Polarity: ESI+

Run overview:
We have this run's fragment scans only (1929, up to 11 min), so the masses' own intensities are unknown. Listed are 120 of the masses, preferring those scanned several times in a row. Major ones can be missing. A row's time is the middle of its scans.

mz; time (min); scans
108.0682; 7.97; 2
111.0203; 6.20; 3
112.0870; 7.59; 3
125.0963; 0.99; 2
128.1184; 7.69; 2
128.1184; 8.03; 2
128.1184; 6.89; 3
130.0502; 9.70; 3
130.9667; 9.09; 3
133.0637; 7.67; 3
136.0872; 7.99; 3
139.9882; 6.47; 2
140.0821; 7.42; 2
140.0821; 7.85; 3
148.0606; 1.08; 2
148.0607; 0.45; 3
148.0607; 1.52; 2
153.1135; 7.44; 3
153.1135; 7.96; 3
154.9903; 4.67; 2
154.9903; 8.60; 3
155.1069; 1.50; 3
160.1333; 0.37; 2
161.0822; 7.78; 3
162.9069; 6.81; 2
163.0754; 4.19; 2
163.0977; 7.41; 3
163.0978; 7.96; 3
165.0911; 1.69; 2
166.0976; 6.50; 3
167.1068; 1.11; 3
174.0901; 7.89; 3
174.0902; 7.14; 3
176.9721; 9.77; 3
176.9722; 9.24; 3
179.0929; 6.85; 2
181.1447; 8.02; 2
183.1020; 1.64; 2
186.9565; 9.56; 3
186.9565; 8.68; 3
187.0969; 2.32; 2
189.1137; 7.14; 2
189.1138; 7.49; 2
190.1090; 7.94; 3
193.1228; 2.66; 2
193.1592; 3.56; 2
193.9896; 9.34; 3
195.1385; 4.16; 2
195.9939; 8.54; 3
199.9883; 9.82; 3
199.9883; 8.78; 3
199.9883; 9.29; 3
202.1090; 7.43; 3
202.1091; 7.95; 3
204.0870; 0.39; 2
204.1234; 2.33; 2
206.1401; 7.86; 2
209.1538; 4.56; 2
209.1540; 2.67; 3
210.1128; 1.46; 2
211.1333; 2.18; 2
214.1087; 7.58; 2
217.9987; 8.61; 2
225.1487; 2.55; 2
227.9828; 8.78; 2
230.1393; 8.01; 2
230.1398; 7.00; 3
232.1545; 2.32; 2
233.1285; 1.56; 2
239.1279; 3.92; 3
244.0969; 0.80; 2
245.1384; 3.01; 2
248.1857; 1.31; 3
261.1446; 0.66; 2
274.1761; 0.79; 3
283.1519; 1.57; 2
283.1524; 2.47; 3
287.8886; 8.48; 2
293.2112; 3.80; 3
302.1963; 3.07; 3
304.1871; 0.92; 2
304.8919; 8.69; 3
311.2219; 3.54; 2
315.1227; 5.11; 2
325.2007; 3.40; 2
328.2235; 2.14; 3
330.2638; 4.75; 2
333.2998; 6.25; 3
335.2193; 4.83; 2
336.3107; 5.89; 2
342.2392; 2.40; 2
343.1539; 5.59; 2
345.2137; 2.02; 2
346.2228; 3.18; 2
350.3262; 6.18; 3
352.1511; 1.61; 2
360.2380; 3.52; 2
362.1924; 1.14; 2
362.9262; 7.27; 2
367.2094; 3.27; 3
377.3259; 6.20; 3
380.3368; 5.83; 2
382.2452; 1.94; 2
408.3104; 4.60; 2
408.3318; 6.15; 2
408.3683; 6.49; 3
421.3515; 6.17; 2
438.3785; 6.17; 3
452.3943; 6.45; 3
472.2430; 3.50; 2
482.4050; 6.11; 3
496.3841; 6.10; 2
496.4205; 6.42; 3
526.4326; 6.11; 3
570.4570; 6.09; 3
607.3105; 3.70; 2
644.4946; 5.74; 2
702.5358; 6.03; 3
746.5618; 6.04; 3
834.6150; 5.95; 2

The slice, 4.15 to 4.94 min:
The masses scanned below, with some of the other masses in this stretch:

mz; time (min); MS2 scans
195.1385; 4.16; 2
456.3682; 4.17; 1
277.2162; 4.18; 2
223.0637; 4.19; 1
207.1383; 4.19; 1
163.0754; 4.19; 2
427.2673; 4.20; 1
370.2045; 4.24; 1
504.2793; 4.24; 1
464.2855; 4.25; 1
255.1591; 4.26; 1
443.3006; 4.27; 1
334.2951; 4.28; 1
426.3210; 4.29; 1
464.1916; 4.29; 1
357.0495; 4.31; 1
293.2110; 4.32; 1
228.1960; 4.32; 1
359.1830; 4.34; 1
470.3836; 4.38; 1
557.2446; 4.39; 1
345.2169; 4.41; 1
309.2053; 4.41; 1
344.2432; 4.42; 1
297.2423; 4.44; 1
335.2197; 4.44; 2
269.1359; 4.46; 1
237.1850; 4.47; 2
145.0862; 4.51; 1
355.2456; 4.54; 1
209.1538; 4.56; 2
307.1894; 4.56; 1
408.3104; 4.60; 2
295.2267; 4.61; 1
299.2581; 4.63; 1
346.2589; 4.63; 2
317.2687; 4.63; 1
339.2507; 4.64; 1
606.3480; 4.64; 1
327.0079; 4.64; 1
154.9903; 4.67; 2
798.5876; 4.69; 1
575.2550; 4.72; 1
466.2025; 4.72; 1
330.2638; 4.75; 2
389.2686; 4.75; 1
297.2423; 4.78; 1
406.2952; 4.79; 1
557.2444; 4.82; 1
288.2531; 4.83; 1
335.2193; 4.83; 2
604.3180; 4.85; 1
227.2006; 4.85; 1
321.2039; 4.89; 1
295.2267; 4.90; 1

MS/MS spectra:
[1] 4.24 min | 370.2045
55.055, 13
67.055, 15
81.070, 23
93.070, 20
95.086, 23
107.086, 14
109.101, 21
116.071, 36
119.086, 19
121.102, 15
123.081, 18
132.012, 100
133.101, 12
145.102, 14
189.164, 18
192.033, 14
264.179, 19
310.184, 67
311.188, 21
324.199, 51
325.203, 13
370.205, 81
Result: Ion C19H32NO4S+, likely [M+H]+ of C19H31NO4S; structure open. Likely class: Carboxylic acids and derivatives.
Annotated peaks:
- m/z 55.055 C4H7+
- m/z 67.055 C5H7+
- m/z 81.070 C6H9+
- m/z 93.070 C7H9+
- m/z 95.086 C7H11+
- m/z 107.086 C8H11+
- m/z 109.101 C8H13+
- m/z 116.071 C5H10NO2+
- m/z 119.086 C9H11+
- m/z 121.102 C9H13+
- m/z 123.081 C8H11O+
- m/z 132.012 C4H6NO2S+
- m/z 133.101 C10H13+
- m/z 145.102 C11H13+
- m/z 189.164 C14H21+
- m/z 192.033 C6H10NO4S+
- m/z 264.179 C16H26NS+
- m/z 310.184 C17H28NO2S+
- m/z 324.199 C18H30NO2S+
- m/z 370.205 C19H32NO4S+ (precursor)

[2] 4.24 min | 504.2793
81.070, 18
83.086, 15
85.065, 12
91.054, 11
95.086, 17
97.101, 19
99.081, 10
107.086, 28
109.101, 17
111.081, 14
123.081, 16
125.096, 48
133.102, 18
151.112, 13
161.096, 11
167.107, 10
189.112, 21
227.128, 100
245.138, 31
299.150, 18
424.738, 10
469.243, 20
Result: Ion C24H42NO10+, likely [M+NH4]+ of C24H38O10; structure open. This scan alone may not settle the call.
Annotated peaks:
- m/z 81.070 C6H9+
- m/z 83.086 C6H11+
- m/z 85.065 C5H9O+
- m/z 91.054 C7H7+
- m/z 95.086 C7H11+
- m/z 97.101 C7H13+
- m/z 99.081 C6H11O+
- m/z 107.086 C8H11+
- m/z 109.101 C8H13+
- m/z 111.081 C7H11O+
- m/z 123.081 C8H11O+
- m/z 125.096 C8H13O+
- m/z 133.102 C10H13+
- m/z 151.112 C10H15O+
- m/z 161.096 C11H13O+
- m/z 167.107 C10H15O2+
- m/z 189.112 C9H17O4+
- m/z 227.128 C12H19O4+
- m/z 245.138 C12H21O5+
- m/z 299.150 C15H23O6+
- m/z 469.243 C24H37O9+

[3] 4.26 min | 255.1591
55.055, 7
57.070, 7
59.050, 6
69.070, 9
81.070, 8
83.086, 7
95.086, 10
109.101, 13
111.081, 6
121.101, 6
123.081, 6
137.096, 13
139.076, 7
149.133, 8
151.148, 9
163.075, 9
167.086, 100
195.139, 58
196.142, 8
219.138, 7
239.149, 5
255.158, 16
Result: Ion C14H23O4+, likely [M+H]+ of C14H22O4; structure open.
Annotated peaks:
- m/z 55.055 C4H7+
- m/z 57.070 C4H9+
- m/z 59.050 C3H7O+
- m/z 69.070 C5H9+
- m/z 81.070 C6H9+
- m/z 83.086 C6H11+
- m/z 95.086 C7H11+
- m/z 109.101 C8H13+
- m/z 111.081 C7H11O+
- m/z 121.101 C9H13+
- m/z 123.081 C8H11O+
- m/z 137.096 C9H13O+
- m/z 139.076 C8H11O2+
- m/z 149.133 C11H17+
- m/z 151.148 C11H19+
- m/z 167.086 C13H11+
- m/z 195.139 C12H19O2+
- m/z 219.138 C14H19O2+
- m/z 255.158 C14H23O4+ (precursor)

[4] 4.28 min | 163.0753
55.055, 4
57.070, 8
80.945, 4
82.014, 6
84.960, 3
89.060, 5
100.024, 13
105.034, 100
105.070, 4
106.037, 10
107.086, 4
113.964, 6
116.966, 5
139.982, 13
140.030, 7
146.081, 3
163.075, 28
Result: The ion is C10H11O2+.
Annotated peaks:
- m/z 105.034 C7H5O+
- m/z 107.086 C8H11+
- m/z 163.075 C10H11O2+ (precursor)
Candidates, with the chance of each:
- 3-hydroxypropyl benzoate, O=C(OCCCO)c1ccccc1 as [M+H-H2O]+, p=5%
- Benzoylacetone, CC(=O)CC(=O)c1ccccc1 as [M+H]+, p=5%
- Allyl benzoate, C=CCOC(=O)c1ccccc1 as [M+H]+, p=4%
- something else, p=86%

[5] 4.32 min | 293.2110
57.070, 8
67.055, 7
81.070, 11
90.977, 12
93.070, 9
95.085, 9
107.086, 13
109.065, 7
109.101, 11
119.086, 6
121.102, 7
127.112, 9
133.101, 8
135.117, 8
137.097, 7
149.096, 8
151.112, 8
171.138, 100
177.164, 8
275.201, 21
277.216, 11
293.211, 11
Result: The ion is C18H29O3+.
Annotated peaks:
- m/z 57.070 C4H9+
- m/z 67.055 C5H7+
- m/z 81.070 C6H9+
- m/z 93.070 C7H9+
- m/z 95.085 C7H11+
- m/z 107.086 C8H11+
- m/z 109.065 C7H9O+
- m/z 109.101 C8H13+
- m/z 119.086 C9H11+
- m/z 121.102 C9H13+
- m/z 127.112 C8H15O+
- m/z 133.101 C10H13+
- m/z 135.117 C10H15+
- m/z 137.097 C9H13O+
- m/z 149.096 C10H13O+
- m/z 151.112 C10H15O+
- m/z 171.138 C10H19O2+
- m/z 177.164 C13H21+
- m/z 275.201 C18H27O2+
- m/z 293.211 C18H29O3+ (precursor)

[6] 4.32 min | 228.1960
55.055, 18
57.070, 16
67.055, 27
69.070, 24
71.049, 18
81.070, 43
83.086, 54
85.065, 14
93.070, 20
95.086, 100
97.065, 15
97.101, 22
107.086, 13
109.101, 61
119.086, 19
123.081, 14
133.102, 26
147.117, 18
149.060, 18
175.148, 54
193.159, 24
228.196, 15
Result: The ion is C13H26NO2+. Likely class: Fatty Acyls.
Annotated peaks:
- m/z 55.055 C4H7+
- m/z 57.070 C4H9+
- m/z 67.055 C5H7+
- m/z 69.070 C5H9+
- m/z 71.049 C4H7O+
- m/z 81.070 C6H9+
- m/z 83.086 C6H11+
- m/z 85.065 C5H9O+
- m/z 93.070 C7H9+
- m/z 95.086 C7H11+
- m/z 97.065 C6H9O+
- m/z 97.101 C7H13+
- m/z 107.086 C8H11+
- m/z 109.101 C8H13+
- m/z 119.086 C9H11+
- m/z 123.081 C8H11O+
- m/z 133.102 C10H13+
- m/z 147.117 C11H15+
- m/z 175.148 C13H19+
- m/z 193.159 C13H21O+
- m/z 228.196 C13H26NO2+ (precursor)

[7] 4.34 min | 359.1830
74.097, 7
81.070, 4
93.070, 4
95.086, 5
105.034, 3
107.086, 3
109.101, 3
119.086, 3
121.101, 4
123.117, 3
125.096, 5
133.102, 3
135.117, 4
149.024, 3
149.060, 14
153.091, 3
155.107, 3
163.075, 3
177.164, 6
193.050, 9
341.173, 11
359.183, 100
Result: Ion formula probably C19H28NaO5+.
Annotated peaks:
- m/z 81.070 C6H9+
- m/z 93.070 C7H9+
- m/z 95.086 C7H11+
- m/z 105.034 C7H5O+
- m/z 107.086 C8H11+
- m/z 109.101 C8H13+
- m/z 119.086 C9H11+
- m/z 121.101 C9H13+
- m/z 123.117 C9H15+
- m/z 125.096 C8H13O+
- m/z 133.102 C10H13+
- m/z 135.117 C10H15+
- m/z 149.024 C8H5O3+
- m/z 149.060 C9H9O2+
- m/z 153.091 C9H13O2+
- m/z 155.107 C9H15O2+
- m/z 163.075 C10H11O2+
- m/z 177.164 C13H21+
- m/z 193.050 C10H9O4+
- m/z 341.173 C19H26NaO4+
- m/z 359.183 C19H28NaO5+ (precursor)

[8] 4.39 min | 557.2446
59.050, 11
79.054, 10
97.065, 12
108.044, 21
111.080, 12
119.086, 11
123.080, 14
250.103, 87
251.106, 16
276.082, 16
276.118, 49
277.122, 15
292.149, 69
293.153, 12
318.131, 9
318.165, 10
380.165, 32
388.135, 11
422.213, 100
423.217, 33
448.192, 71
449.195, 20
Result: Ion C33H34FN2O5+, likely [M+H]+ of C33H33FN2O5; structure open. Likely class: Pyrroles.
Annotated peaks:
- m/z 59.050 C3H7O+
- m/z 79.054 C6H7+
- m/z 97.065 C6H9O+
- m/z 108.044 C6H6NO+
- m/z 111.080 C7H11O+
- m/z 123.080 C8H11O+
- m/z 250.103 C17H13FN+
- m/z 276.118 C19H15FN+
- m/z 292.149 C20H19FN+
- m/z 318.131 C21H17FNO+
- m/z 318.165 C22H21FN+
- m/z 388.135 C24H19FNO3+
Candidates for C33H33FN2O5 [M+H]+, with the chance of each:
- O-Hydroxyatorvastatin lactone, CC(C)c1c(C(=O)Nc2ccccc2O)c(-c2ccccc2)c(-c2ccc(F)cc2)n1CCC1CC(O)CC(=O)O1, p=14%
- P-Hydroxyatorvastatin lactone, CC(C)c1c(C(=O)Nc2ccc(O)cc2)c(-c2ccccc2)c(-c2ccc(F)cc2)n1CCC1CC(O)CC(=O)O1, p=13%
- CC(C)c1c(C(=O)Nc2ccc(O)cc2)c(-c2ccccc2)c(-c2ccc(F)cc2)n1CCC(O)CC=CC(=O)O (in silico), p=6%
- something else, p=67%

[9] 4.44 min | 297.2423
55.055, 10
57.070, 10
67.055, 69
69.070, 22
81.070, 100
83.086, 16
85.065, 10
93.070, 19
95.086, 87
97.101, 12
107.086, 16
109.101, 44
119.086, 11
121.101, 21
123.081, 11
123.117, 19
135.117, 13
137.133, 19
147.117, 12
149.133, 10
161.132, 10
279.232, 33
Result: A weak lead: FA 18:1;O2, C18H34O4, [M+H-H2O]+.
Annotated peaks:
- m/z 55.055 C4H7+
- m/z 57.070 C4H9+
- m/z 67.055 C5H7+
- m/z 69.070 C5H9+
- m/z 81.070 C6H9+
- m/z 83.086 C6H11+
- m/z 85.065 C5H9O+
- m/z 93.070 C7H9+
- m/z 95.086 C7H11+
- m/z 97.101 C7H13+
- m/z 107.086 C8H11+
- m/z 109.101 C8H13+
- m/z 119.086 C9H11+
- m/z 121.101 C9H13+
- m/z 123.081 C8H11O+
- m/z 123.117 C9H15+
- m/z 135.117 C10H15+
- m/z 137.133 C10H17+
- m/z 147.117 C11H15+
- m/z 149.133 C11H17+
- m/z 161.132 C12H17+
- m/z 279.232 C18H31O2+

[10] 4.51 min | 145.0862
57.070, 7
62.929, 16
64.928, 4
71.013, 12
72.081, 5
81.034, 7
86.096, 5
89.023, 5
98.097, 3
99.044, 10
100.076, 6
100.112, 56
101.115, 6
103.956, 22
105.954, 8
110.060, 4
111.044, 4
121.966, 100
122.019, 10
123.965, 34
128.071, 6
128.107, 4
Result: Ion formula probably C7H13O3+. The call may need more than this one scan. Some main peaks are unassigned, so the spectrum may be mixed.

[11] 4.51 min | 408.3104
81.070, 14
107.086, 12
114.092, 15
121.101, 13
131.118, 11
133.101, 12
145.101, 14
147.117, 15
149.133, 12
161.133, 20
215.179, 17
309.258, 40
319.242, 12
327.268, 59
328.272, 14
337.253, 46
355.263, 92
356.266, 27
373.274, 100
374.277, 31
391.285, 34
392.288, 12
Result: The ion is C24H42NO4+. Likely class: Steroids and steroid derivatives.
Annotated peaks:
- m/z 81.070 C6H9+
- m/z 107.086 C8H11+
- m/z 121.101 C9H13+
- m/z 133.101 C10H13+
- m/z 145.101 C11H13+
- m/z 147.117 C11H15+
- m/z 149.133 C11H17+
- m/z 161.133 C12H17+
- m/z 215.179 C16H23+
- m/z 309.258 C23H33+
- m/z 319.242 C24H31+
- m/z 327.268 C23H35O+
- m/z 337.253 C24H33O+
- m/z 355.263 C24H35O2+
- m/z 373.274 C24H37O3+
- m/z 391.285 C24H39O4+

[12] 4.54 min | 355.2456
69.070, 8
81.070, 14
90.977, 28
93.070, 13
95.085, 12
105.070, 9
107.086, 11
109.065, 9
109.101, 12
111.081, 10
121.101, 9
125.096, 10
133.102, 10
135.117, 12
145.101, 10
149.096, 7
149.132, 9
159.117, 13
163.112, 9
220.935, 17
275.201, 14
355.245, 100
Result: Ion formula probably C18H36NaO5+. Another ion of the same compound would help confirm this.
Annotated peaks:
- m/z 69.070 C5H9+
- m/z 81.070 C6H9+
- m/z 93.070 C7H9+
- m/z 95.085 C7H11+
- m/z 105.070 C8H9+
- m/z 107.086 C8H11+
- m/z 109.065 C7H9O+
- m/z 109.101 C8H13+
- m/z 111.081 C7H11O+
- m/z 121.101 C9H13+
- m/z 125.096 C8H13O+
- m/z 133.102 C10H13+
- m/z 135.117 C10H15+
- m/z 145.101 C11H13+
- m/z 149.096 C10H13O+
- m/z 149.132 C11H17+
- m/z 159.117 C12H15+
- m/z 163.112 C11H15O+
- m/z 355.245 C18H36NaO5+ (precursor)

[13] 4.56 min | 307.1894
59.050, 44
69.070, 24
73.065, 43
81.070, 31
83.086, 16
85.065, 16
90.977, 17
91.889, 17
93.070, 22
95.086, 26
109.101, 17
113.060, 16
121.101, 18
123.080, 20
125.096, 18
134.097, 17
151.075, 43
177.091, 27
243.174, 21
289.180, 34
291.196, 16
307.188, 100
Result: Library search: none. Candidate ion formulas, none certain: C18H27O4+ 0.89. If C18H27O4+: fragments: 289.180 C18H25O3+, 243.174 C17H23O+, 177.091 C11H13O2+, 151.075 C9H11O2+, 125.096 C8H13O+, 123.080 C8H11O+, 121.101 C9H13+, 113.060 C6H9O2+, 109.101 C8H13+, 95.086 C7H11+, 93.070 C7H9+, 85.065 C5H9O+, 83.086 C6H11+, 81.070 C6H9+, 73.065 C4H9O+, 69.070 C5H9+, 59.050 C3H7O+. Neutral losses: H2O to 289.180, CH2O2 + H2O to 243.174.

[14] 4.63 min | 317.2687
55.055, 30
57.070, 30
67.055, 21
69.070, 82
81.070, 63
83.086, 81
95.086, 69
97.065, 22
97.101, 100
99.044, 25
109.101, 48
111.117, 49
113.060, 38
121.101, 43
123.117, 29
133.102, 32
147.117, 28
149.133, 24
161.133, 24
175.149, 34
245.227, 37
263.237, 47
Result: Likely 9,10-Dihydroxystearic acid, CCCCCCCCC(O)C(O)CCCCCCCC(=O)O or a close isomer (C18H36O4, [M+H]+). Likely class: Fatty Acyls.
Annotated peaks:
- m/z 55.055 C4H7+
- m/z 57.070 C4H9+
- m/z 67.055 C5H7+
- m/z 69.070 C5H9+
- m/z 81.070 C6H9+
- m/z 83.086 C6H11+
- m/z 95.086 C7H11+
- m/z 97.065 C6H9O+
- m/z 97.101 C7H13+
- m/z 99.044 C5H7O2+
- m/z 109.101 C8H13+
- m/z 111.117 C8H15+
- m/z 113.060 C6H9O2+
- m/z 121.101 C9H13+
- m/z 123.117 C9H15+
- m/z 133.102 C10H13+
- m/z 147.117 C11H15+
- m/z 149.133 C11H17+
- m/z 161.133 C12H17+
- m/z 245.227 C18H29+
- m/z 263.237 C18H31O+

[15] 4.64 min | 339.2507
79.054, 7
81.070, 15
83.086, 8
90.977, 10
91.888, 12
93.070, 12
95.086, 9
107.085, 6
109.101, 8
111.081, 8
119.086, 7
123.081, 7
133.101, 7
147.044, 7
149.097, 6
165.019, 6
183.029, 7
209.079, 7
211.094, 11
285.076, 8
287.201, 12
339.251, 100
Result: Appears at about the same time as scan 14, and the two masses fit one molecule, C18H36O4, as [M+H]+ there and [M+Na]+ here. So this ion is probably C18H36NaO4+.
Annotated peaks:
- m/z 79.054 C6H7+
- m/z 81.070 C6H9+
- m/z 83.086 C6H11+
- m/z 93.070 C7H9+
- m/z 95.086 C7H11+
- m/z 107.085 C8H11+
- m/z 109.101 C8H13+
- m/z 111.081 C7H11O+
- m/z 119.086 C9H11+
- m/z 123.081 C8H11O+
- m/z 133.101 C10H13+
- m/z 149.097 C10H13O+
- m/z 211.094 C9H16NaO4+
- m/z 339.251 C18H36NaO4+ (precursor)

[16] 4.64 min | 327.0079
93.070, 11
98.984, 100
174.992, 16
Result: Ion formula probably C9H19Cl3O4P+.
Annotated peaks:
- m/z 93.070 C7H9+
Candidates for C9H18Cl3O4P [M+H]+, with the chance of each:
- Tris(2-chloropropyl) phosphate, CC(Cl)COP(=O)(OCC(C)Cl)OCC(C)Cl, p=37%
- Tris(1-chloro-2-propyl)phosphate, CC(CCl)OP(=O)(OC(C)CCl)OC(C)CCl, p=17%
- bis(1-chloropropan-2-yl) 2-chloropropyl phosphate, CC(Cl)COP(=O)(OC(C)CCl)OC(C)CCl, p=6%
- 1-chloropropan-2-yl bis(2-chloropropyl) phosphate, CC(Cl)COP(=O)(OCC(C)Cl)OC(C)CCl, p=4%
- Tris(3-chloropropyl) phosphate, O=P(OCCCCl)(OCCCCl)OCCCCl, p=4%
- something else, p=32%

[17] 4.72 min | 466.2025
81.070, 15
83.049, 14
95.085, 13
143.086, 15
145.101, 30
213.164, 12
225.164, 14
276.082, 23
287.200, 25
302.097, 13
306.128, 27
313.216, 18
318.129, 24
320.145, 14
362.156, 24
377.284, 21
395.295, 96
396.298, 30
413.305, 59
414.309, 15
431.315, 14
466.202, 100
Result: Ion C27H29FNO5+, likely [M+H]+ of C27H28FNO5; structure open. This scan alone may not settle the call.
Annotated peaks:
- m/z 81.070 C6H9+
- m/z 83.049 C5H7O+
- m/z 95.085 C7H11+
- m/z 143.086 C11H11+
- m/z 145.101 C11H13+
- m/z 225.164 C17H21+
- m/z 276.082 C18H11FNO+
- m/z 302.097 C20H13FNO+
- m/z 306.128 C20H17FNO+
- m/z 320.145 C21H19FNO+
- m/z 362.156 C23H21FNO2+
- m/z 466.202 C27H29FNO5+ (precursor)
Candidates, with the chance of each:
- CC(C)c1c(C(=O)O)c(-c2ccccc2)c(-c2ccc(F)cc2)n1CCC1CC(O)CC(=O)O1 as [M+H]+, p=7%
- CC(C)n1c(CCC2CC(O)CC(=O)O2)c(-c2ccc(F)cc2)c(-c2ccccc2)c1C(=O)O as [M+H]+, p=6%
- CC(C)c1c2c(c(-c3ccc(F)cc3)n1CCC(O)CC(O)CC(=O)O)-c1ccccc1C2=O as [M+H]+ (in silico), p=6%
- CC(C)c1c(C(=O)O)c(-c2ccccc2)c(-c2ccc(F)cc2)n1CCC(O)CC(O)CC(=O)O as [M+H-H2O]+, p=3%
- something else, p=78%

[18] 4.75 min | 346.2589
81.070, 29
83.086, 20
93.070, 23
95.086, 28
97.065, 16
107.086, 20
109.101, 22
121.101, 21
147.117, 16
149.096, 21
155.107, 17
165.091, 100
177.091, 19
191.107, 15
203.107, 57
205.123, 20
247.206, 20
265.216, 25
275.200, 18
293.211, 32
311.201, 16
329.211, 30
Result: Ion C18H36NO5+, likely [M+NH4]+ of C18H32O5; structure open.
Annotated peaks:
- m/z 81.070 C6H9+
- m/z 83.086 C6H11+
- m/z 93.070 C7H9+
- m/z 95.086 C7H11+
- m/z 97.065 C6H9O+
- m/z 107.086 C8H11+
- m/z 109.101 C8H13+
- m/z 121.101 C9H13+
- m/z 147.117 C11H15+
- m/z 149.096 C10H13O+
- m/z 155.107 C9H15O2+
- m/z 165.091 C10H13O2+
- m/z 177.091 C11H13O2+
- m/z 247.206 C17H27O+
- m/z 265.216 C17H29O2+
- m/z 275.200 C18H27O2+
- m/z 293.211 C18H29O3+

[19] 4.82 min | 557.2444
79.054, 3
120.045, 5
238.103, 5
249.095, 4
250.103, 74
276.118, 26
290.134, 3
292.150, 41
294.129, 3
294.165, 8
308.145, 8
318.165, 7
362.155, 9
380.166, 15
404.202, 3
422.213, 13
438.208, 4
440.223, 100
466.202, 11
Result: Ion C33H34FN2O5+, likely [M+H]+ of C33H33FN2O5; structure open. Likely class: Pyrroles.
Annotated peaks:
- m/z 120.045 C7H6NO+
- m/z 238.103 C16H13FN+
- m/z 250.103 C17H13FN+
- m/z 276.118 C19H15FN+
- m/z 292.150 C20H19FN+
- m/z 294.165 C20H21FN+
- m/z 318.165 C22H21FN+

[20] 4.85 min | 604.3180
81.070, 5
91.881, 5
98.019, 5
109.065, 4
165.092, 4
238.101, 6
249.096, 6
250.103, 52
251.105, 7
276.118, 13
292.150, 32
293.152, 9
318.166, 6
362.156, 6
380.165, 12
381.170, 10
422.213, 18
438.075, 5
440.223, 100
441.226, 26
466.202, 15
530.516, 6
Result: Ion C35H43FN3O5+, likely [M+NH4]+ of C35H39FN2O5; structure open. Likely class: Pyrroles.
Annotated peaks:
- m/z 81.070 C6H9+
- m/z 109.065 C7H9O+
- m/z 250.103 C17H13FN+
- m/z 276.118 C19H15FN+
- m/z 292.150 C20H19FN+
- m/z 318.166 C22H21FN+
- m/z 362.156 C23H21FNO2+
- m/z 381.170 C23H25O5+
- m/z 466.202 C27H29FNO5+
Candidates for C35H39FN2O5 [M+NH4]+, with the chance of each:
- CCOC(=O)CC(O)CC(O)CCn1c(-c2ccc(F)cc2)c(-c2ccccc2)c(C(=O)Nc2ccccc2)c1C(C)C, p=13%
- something else, p=87%

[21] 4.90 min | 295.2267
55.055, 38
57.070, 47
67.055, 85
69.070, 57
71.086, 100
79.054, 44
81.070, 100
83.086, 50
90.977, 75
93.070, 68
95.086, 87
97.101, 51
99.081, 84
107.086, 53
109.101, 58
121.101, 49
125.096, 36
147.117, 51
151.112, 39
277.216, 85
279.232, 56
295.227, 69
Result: The ion is C18H31O3+.
Annotated peaks:
- m/z 55.055 C4H7+
- m/z 57.070 C4H9+
- m/z 67.055 C5H7+
- m/z 69.070 C5H9+
- m/z 71.086 C5H11+
- m/z 79.054 C6H7+
- m/z 81.070 C6H9+
- m/z 83.086 C6H11+
- m/z 93.070 C7H9+
- m/z 95.086 C7H11+
- m/z 97.101 C7H13+
- m/z 99.081 C6H11O+
- m/z 107.086 C8H11+
- m/z 109.101 C8H13+
- m/z 121.101 C9H13+
- m/z 125.096 C8H13O+
- m/z 147.117 C11H15+
- m/z 151.112 C10H15O+
- m/z 277.216 C18H29O2+
- m/z 295.227 C18H31O3+ (precursor)

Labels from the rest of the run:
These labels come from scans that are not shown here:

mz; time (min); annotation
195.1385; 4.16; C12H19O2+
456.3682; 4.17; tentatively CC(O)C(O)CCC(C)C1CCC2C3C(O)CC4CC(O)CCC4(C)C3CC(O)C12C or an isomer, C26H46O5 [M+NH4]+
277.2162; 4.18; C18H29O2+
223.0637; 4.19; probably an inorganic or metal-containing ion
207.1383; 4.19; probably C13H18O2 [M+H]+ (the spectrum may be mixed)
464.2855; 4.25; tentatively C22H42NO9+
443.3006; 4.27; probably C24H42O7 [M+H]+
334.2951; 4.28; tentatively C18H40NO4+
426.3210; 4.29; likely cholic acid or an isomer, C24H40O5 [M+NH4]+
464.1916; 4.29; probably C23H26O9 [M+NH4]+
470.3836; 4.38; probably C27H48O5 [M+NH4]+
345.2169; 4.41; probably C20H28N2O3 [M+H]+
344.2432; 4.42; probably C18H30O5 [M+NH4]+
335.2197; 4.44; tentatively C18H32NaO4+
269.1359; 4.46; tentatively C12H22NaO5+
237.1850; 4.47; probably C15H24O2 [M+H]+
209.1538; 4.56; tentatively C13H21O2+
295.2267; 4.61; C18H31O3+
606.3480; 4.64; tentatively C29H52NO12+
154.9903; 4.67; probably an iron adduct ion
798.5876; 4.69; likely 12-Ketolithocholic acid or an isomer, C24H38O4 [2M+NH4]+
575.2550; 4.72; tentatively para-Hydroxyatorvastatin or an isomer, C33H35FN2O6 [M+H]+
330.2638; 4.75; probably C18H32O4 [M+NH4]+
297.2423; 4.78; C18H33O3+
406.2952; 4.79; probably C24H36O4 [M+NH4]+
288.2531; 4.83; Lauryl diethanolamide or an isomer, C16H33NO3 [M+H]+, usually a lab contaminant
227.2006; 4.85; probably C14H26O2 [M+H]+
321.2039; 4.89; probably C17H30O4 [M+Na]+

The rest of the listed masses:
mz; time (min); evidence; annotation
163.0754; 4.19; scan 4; C10H11O2+
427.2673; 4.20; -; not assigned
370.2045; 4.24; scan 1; probably C19H31NO4S [M+H]+
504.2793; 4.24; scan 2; probably C24H38O10 [M+NH4]+
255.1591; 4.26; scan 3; probably C14H22O4 [M+H]+
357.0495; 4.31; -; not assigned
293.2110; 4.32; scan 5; C18H29O3+
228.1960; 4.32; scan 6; C13H26NO2+
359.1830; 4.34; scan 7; tentatively C19H28NaO5+
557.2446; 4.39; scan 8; probably C33H33FN2O5 [M+H]+
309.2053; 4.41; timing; probably [M+H-H2O]+ of the molecule that gives 344.2432 (C18H30O5)
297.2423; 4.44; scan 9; tentatively FA 18:1;O2, C18H34O4 [M+H-H2O]+
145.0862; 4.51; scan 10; tentatively C7H13O3+ (the spectrum may be mixed)
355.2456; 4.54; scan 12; tentatively C18H36NaO5+
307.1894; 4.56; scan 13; not assigned
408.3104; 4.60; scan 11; C24H42NO4+
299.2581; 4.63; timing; probably [M+H-H2O]+ of the molecule that gives 317.2687 (likely 9,10-Dihydroxystearic acid or an isomer)
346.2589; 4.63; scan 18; probably C18H32O5 [M+NH4]+
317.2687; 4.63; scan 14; likely 9,10-Dihydroxystearic acid or an isomer, C18H36O4 [M+H]+
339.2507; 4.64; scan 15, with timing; probably [M+Na]+ of the molecule that gives 317.2687 (likely 9,10-Dihydroxystearic acid or an isomer)
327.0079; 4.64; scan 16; tentatively C9H19Cl3O4P+
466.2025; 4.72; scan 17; probably C27H28FNO5 [M+H]+
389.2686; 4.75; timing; probably [M+H]+ of the molecule that gives 406.2952 (C24H36O4)
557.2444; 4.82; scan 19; probably C33H33FN2O5 [M+H]+
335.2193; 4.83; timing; probably [M+Na]+ of the molecule that gives 330.2638 (C18H32O4)
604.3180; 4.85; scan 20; probably C35H39FN2O5 [M+NH4]+
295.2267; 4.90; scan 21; C18H31O3+

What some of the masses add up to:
- At 4.42 min, 2 masses probably come from one molecule, C18H30O5: 344.2432 [M+NH4]+ and 309.2053 [M+H-H2O]+.
- At 4.63 min, 3 masses probably come from one molecule, likely 9,10-Dihydroxystearic acid or an isomer (C18H36O4): 317.2687 [M+H]+, 339.2507 [M+Na]+ and 299.2581 [M+H-H2O]+.
- At 4.75 min, 2 masses probably come from one molecule, C18H32O4: 330.2638 [M+NH4]+ and 335.2193 [M+Na]+.
- At 4.79 min, 2 masses probably come from one molecule, C24H36O4: 406.2952 [M+NH4]+ and 389.2686 [M+H]+.